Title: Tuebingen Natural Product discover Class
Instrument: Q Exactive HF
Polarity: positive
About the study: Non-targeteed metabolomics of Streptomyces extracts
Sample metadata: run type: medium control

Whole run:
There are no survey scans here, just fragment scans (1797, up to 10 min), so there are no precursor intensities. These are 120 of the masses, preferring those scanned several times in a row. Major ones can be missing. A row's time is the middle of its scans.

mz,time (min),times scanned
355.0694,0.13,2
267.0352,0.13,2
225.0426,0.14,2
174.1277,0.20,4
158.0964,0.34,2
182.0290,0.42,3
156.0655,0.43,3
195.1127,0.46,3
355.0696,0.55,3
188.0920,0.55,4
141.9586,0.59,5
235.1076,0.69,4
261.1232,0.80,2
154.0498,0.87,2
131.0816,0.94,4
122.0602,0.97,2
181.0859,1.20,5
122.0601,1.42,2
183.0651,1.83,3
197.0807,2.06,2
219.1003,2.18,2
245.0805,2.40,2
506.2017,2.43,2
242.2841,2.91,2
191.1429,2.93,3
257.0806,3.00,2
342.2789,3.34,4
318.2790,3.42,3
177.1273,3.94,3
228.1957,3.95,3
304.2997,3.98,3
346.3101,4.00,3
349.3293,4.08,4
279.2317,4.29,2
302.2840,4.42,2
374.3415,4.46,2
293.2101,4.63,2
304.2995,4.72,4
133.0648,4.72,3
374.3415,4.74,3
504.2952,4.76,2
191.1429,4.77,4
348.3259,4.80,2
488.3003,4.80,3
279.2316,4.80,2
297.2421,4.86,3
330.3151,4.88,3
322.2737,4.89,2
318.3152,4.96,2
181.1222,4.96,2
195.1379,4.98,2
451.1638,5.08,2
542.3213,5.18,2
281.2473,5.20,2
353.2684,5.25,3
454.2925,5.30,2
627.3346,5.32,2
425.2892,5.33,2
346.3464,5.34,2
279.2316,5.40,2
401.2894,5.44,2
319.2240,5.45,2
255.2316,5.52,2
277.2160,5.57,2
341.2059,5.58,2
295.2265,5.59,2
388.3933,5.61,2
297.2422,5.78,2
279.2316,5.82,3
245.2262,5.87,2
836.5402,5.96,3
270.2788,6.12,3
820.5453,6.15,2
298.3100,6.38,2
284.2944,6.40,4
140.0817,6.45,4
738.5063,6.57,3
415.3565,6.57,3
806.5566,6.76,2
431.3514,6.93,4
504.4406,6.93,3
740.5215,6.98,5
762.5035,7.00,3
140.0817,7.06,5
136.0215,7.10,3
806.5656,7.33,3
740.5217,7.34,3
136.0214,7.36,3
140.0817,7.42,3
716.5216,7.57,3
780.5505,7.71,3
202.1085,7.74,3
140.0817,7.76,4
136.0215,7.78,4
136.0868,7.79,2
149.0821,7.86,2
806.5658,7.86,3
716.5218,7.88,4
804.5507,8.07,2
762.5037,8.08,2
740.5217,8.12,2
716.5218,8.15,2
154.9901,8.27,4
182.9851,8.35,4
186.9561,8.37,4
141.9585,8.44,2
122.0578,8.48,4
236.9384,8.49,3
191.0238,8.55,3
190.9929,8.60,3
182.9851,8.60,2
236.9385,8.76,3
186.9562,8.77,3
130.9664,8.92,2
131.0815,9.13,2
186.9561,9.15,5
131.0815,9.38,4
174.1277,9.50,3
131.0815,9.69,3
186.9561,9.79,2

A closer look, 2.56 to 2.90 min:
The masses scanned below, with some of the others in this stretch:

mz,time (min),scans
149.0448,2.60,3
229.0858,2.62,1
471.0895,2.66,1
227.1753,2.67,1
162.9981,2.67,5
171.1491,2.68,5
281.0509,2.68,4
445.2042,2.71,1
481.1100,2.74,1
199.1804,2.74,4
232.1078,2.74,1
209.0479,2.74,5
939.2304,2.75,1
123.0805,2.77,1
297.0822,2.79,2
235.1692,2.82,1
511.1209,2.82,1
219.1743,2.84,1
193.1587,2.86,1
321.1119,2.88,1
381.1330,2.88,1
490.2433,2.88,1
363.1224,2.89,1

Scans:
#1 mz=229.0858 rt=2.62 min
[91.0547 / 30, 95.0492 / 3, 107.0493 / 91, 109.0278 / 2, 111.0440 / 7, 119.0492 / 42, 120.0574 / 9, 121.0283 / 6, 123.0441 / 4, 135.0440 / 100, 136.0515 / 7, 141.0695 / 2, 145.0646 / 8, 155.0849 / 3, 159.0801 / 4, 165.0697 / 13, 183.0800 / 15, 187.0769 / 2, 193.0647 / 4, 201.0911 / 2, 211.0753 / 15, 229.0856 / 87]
[M+H]+ of C14H12O3, probably O=C1C=C(C=Cc2ccc(O)cc2)C=C(O)C1. Likely class: Stilbenes.
Structure candidates for C14H12O3 [M+H]+, most likely first:
O=C1C=C(C=Cc2ccc(O)cc2)C=C(O)C1, p=0.75
something else, p=0.25
Peaks:
91.0547: C7H7+ benzyl/tropylium
107.0493: C7H7O+ (loss of C7H6O2)
111.0440: C6H7O2+ from *C1=CC(=O)CC(O)=C1
119.0492: C8H7O+ from *C=Cc1ccc(O)cc1
121.0283: C7H5O2+ (loss of C7H8O)
123.0441: C7H7O2+ (loss of C7H6O)
135.0440: C8H7O2+ from *C=CC1=CC(=O)CC(O)=C1
145.0646: C10H9O+ (loss of C4H4O2)
159.0801: C11H11O+ (loss of C3H2O2)
165.0697: C13H9+ (loss of CH2O2 + H2O)
183.0800: C13H11O+ (loss of CH2O2)
211.0753: C14H11O2+ (loss of H2O)
229.0856: C14H13O3+ precursor

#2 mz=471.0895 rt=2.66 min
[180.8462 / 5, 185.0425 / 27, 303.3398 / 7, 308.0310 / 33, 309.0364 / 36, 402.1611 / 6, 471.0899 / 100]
Composition C21H20NaO11+; not identified further.

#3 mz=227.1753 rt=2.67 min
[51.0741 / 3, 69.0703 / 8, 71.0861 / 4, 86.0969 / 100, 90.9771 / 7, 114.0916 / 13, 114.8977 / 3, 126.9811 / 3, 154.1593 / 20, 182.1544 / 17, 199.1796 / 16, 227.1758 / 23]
Ion C12H23N2O2+, likely [M+H]+ of C12H22N2O2; structure open. Likely class: Carboxylic acids and derivatives.
Structure candidates for C12H22N2O2 [M+H]+, most likely first:
Cyclo(L-leucyl-leucyl), CC(C)CC1NC(=O)C(CC(C)C)NC1=O, p=0.51
Cyclo-(Leu-Ile), CCC(C)C1N=C(O)C(CC(C)C)N=C1O, p=0.04
something else, p=0.45
Peaks:
69.0703: C5H9+ (loss of C7H14N2O2)
71.0861: C5H11+ (loss of C7H12N2O2)
86.0969: C5H12N+ (loss of C7H11NO2)
114.0916: C6H12NO+ (loss of C6H11NO)
154.1593: C10H20N+ (loss of C2H3NO2)
182.1544: C11H20NO+ (loss of CH3NO)
227.1758: C12H23N2O2+ precursor

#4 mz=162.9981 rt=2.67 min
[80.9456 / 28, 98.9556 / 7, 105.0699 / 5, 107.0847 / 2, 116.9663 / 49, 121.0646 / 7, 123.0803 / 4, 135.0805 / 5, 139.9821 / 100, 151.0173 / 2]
Reads as inorganic or metal-containing ion.

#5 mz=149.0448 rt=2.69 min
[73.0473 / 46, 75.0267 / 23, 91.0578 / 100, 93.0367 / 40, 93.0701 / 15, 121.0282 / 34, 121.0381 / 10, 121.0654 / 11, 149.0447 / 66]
Not annotated.

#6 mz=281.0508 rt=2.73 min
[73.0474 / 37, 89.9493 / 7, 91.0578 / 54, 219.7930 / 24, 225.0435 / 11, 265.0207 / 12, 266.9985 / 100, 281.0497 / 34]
Reads as siloxane background ion.

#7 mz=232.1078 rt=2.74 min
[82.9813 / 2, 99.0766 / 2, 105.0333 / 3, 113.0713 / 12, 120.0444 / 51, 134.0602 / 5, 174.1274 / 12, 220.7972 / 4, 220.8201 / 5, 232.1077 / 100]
Composition C12H14N3O2+; not identified further.
Peaks:
105.0333: C7H5O+ (loss of C5H9N3O)
113.0713: C5H9N2O+ (loss of C7H5NO)
120.0444: C7H6NO+ (loss of C5H8N2O)
134.0602: C8H8NO+ (loss of C4H6N2O)
232.1077: C12H14N3O2+ precursor

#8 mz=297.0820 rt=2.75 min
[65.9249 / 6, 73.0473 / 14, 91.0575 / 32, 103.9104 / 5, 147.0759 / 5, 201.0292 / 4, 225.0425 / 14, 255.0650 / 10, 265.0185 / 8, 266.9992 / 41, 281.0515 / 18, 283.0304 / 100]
Probably not a sample metabolite as such: iron adduct ion, FeC10H25O4S+.

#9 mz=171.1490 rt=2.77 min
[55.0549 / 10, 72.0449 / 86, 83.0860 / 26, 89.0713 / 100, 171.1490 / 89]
Ion C9H19N2O+, likely [M+H]+ of C9H18N2O; structure open.
Structure candidates for C9H18N2O [M+H]+, most likely first:
3-Cyclohexyl-1,1-dimethylurea, CN(C)C(=O)NC1CCCCC1, p=0.28
something else, p=0.72
Peaks:
55.0549: C4H7+ (loss of C5H12N2O)
72.0449: C3H6NO+ (loss of C6H13N)
83.0860: C6H11+ (loss of C3H8N2O)
89.0713: C3H9N2O+ (loss of C6H10)
171.1490: C9H19N2O+ precursor

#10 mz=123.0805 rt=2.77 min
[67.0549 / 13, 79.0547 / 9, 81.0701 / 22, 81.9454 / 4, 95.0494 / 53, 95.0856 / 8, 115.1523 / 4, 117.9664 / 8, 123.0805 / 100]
Ion C8H11O+, likely [M+H]+ of C8H10O; structure open.
Structure candidates for C8H10O [M+H]+, most likely first:
4-Ethylphenol, CCc1ccc(O)cc1, p=0.17
2-Ethylphenol, CCc1ccccc1O, p=0.05
3-Ethylphenol, CCc1cccc(O)c1, p=0.05
something else, p=0.73
Peaks:
67.0549: C5H7+ (loss of C3H4O)
79.0547: C6H7+ (loss of C2H4O)
81.0701: C6H9+ (loss of C2H2O)
95.0494: C6H7O+ (loss of C2H4)
95.0856: C7H11+ (loss of CO)
123.0805: C8H11O+ precursor

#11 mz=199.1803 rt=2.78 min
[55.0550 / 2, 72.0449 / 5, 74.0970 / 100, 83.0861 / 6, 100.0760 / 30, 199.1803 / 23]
Ion C11H23N2O+, likely [M+H]+ of C11H22N2O; structure open. Likely class: Organic carbonic acids and derivatives.
Structure candidates for C11H22N2O [M+H]+, most likely first:
3-cyclohexyl-1,1-diethylurea, CCN(CC)C(=O)NC1CCCCC1, p=0.20
something else, p=0.80
Peaks:
72.0449: C3H6NO+ (loss of C8H17N)
74.0970: C4H12N+ (loss of C7H11NO)
83.0861: C6H11+ (loss of C5H12N2O)
100.0760: C5H10NO+ (loss of C6H13N)
199.1803: C11H23N2O+ precursor

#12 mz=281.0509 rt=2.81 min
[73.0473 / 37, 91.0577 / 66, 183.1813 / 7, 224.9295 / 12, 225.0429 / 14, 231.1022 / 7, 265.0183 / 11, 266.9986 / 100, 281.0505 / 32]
Reads as siloxane background ion.

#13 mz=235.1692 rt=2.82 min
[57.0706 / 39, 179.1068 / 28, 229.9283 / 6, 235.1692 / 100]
[M+H]+ of C15H22O2; probably 3,5-Ditert-butyl-4-hydroxybenzaldehyde, CC(C)(C)c1cc(C=O)cc(C(C)(C)C)c1O or a near isomer.
Structure candidates for C15H22O2 [M+H]+, most likely first:
3,5-Ditert-butyl-4-hydroxybenzaldehyde, CC(C)(C)c1cc(C=O)cc(C(C)(C)C)c1O, p=0.44
3,5-Di-tert-butylsalicylaldehyde, CC(C)(C)c1cc(C=O)c(O)c(C(C)(C)C)c1, p=0.09
something else, p=0.47
Peaks:
57.0706: C4H9+ (loss of C11H14O2)
179.1068: C11H15O2+ (loss of C4H8)
235.1692: C15H23O2+ precursor

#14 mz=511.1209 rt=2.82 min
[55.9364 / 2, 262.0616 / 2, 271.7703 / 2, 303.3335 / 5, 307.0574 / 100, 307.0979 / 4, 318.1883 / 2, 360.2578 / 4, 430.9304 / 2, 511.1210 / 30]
Tentative composition C24H24NaO11+.
Peaks:
307.0574: C16H12NaO5+
307.0979: C19H15O4+
511.1210: C24H24NaO11+ precursor

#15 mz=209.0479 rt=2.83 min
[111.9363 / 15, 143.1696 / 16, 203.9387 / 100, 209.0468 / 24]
Reads as inorganic or metal-containing ion. A better scan would help confirm this.

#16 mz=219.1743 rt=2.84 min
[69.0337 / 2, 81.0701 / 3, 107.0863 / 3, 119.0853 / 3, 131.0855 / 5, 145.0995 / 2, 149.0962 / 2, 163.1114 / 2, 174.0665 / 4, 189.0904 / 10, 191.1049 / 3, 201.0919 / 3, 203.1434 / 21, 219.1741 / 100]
Composition C15H23O+; not identified further.
Peaks:
69.0337: C4H5O+ (loss of C11H18)
81.0701: C6H9+ (loss of C9H14O)
107.0863: C8H11+ (loss of C7H12O)
119.0853: C9H11+ (loss of C6H12O)
131.0855: C10H11+ (loss of C5H12O)
149.0962: C10H13O+ (loss of C5H10)
163.1114: C11H15O+ (loss of C4H8)
203.1434: C14H19O+ (loss of CH4)
219.1741: C15H23O+ precursor

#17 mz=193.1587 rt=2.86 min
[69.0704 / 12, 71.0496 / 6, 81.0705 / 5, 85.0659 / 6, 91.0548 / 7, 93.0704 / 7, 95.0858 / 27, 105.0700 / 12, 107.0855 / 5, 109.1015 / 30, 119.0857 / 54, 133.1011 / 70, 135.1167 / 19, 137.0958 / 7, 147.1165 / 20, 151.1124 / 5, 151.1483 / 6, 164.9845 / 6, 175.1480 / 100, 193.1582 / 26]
Composition C13H21O+; not identified further.
Peaks:
69.0704: C5H9+ (loss of C8H12O)
71.0496: C4H7O+ (loss of C9H14)
81.0705: C6H9+ (loss of C7H12O)
85.0659: C5H9O+ (loss of C8H12)
91.0548: C7H7+ (loss of C6H14O)
93.0704: C7H9+ (loss of C6H12O)
95.0858: C7H11+ (loss of C6H10O)
105.0700: C8H9+ (loss of C5H12O)
107.0855: C8H11+ (loss of C5H10O)
109.1015: C8H13+ (loss of C5H8O)
119.0857: C9H11+ (loss of C4H10O)
133.1011: C10H13+ (loss of C3H8O)
135.1167: C10H15+ (loss of C3H6O)
137.0958: C9H13O+ (loss of C4H8)
147.1165: C11H15+ (loss of C2H6O)
151.1124: C10H15O+ (loss of C3H6)
151.1483: C11H19+ (loss of C2H2O)
175.1480: C13H19+ (loss of H2O)
193.1582: C13H21O+ precursor

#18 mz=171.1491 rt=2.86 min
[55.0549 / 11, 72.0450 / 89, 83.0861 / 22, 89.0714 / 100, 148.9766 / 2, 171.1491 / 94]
Ion C9H19N2O+, likely [M+H]+ of C9H18N2O; structure open.
Structure candidates for C9H18N2O [M+H]+, most likely first:
3-Cyclohexyl-1,1-dimethylurea, CN(C)C(=O)NC1CCCCC1, p=0.28
something else, p=0.72
Peaks:
55.0549: C4H7+ (loss of C5H12N2O)
72.0450: C3H6NO+ (loss of C6H13N)
83.0861: C6H11+ (loss of C3H8N2O)
89.0714: C3H9N2O+ (loss of C6H10)
171.1491: C9H19N2O+ precursor

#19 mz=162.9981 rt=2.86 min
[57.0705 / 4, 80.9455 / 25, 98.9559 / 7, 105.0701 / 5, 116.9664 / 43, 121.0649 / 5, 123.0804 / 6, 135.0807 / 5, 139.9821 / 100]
Reads as inorganic or metal-containing ion.

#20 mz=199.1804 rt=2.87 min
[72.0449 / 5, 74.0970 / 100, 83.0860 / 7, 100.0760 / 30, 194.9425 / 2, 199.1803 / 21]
Ion C11H23N2O+, likely [M+H]+ of C11H22N2O; structure open. Likely class: Organic carbonic acids and derivatives.
Structure candidates for C11H22N2O [M+H]+, most likely first:
3-cyclohexyl-1,1-diethylurea, CCN(CC)C(=O)NC1CCCCC1, p=0.20
something else, p=0.80
Peaks:
72.0449: C3H6NO+ (loss of C8H17N)
74.0970: C4H12N+ (loss of C7H11NO)
83.0860: C6H11+ (loss of C5H12N2O)
100.0760: C5H10NO+ (loss of C6H13N)
199.1803: C11H23N2O+ precursor

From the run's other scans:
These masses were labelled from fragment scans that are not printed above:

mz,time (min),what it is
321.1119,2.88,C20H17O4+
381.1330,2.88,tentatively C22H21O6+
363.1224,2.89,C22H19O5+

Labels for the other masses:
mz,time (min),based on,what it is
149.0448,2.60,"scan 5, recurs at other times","not assigned (perhaps background, or a peak's tail)"
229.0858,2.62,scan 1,"likely O=C1C=C(C=Cc2ccc(O)cc2)C=C(O)C1, C14H12O3 [M+H]+"
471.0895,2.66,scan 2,probably C21H20NaO11+
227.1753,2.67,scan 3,probably C12H22N2O2 [M+H]+
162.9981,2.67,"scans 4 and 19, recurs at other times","probably an inorganic or metal-containing ion (perhaps background, or a peak's tail)"
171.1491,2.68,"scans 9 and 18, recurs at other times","probably C9H18N2O [M+H]+ (perhaps background, or a peak's tail)"
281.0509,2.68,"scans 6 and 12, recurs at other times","probably a siloxane background ion (perhaps background, or a peak's tail)"
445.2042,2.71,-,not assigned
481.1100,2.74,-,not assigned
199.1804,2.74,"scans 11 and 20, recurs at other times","probably C11H22N2O [M+H]+ (perhaps background, or a peak's tail)"
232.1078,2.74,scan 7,C12H14N3O2+
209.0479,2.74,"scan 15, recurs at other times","probably an inorganic or metal-containing ion (perhaps background, or a peak's tail)"
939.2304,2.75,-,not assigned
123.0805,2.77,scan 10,probably C8H10O [M+H]+
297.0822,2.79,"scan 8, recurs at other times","probably an iron adduct ion (perhaps background, or a peak's tail)"
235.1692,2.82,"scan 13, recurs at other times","likely 3,5-Ditert-butyl-4-hydroxybenzaldehyde or an isomer, C15H22O2 [M+H]+, usually a lab contaminant (perhaps background, or a peak's tail)"
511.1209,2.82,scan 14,tentatively C24H24NaO11+
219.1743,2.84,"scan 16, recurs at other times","C15H23O+ (perhaps background, or a peak's tail)"
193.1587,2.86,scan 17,C13H21O+
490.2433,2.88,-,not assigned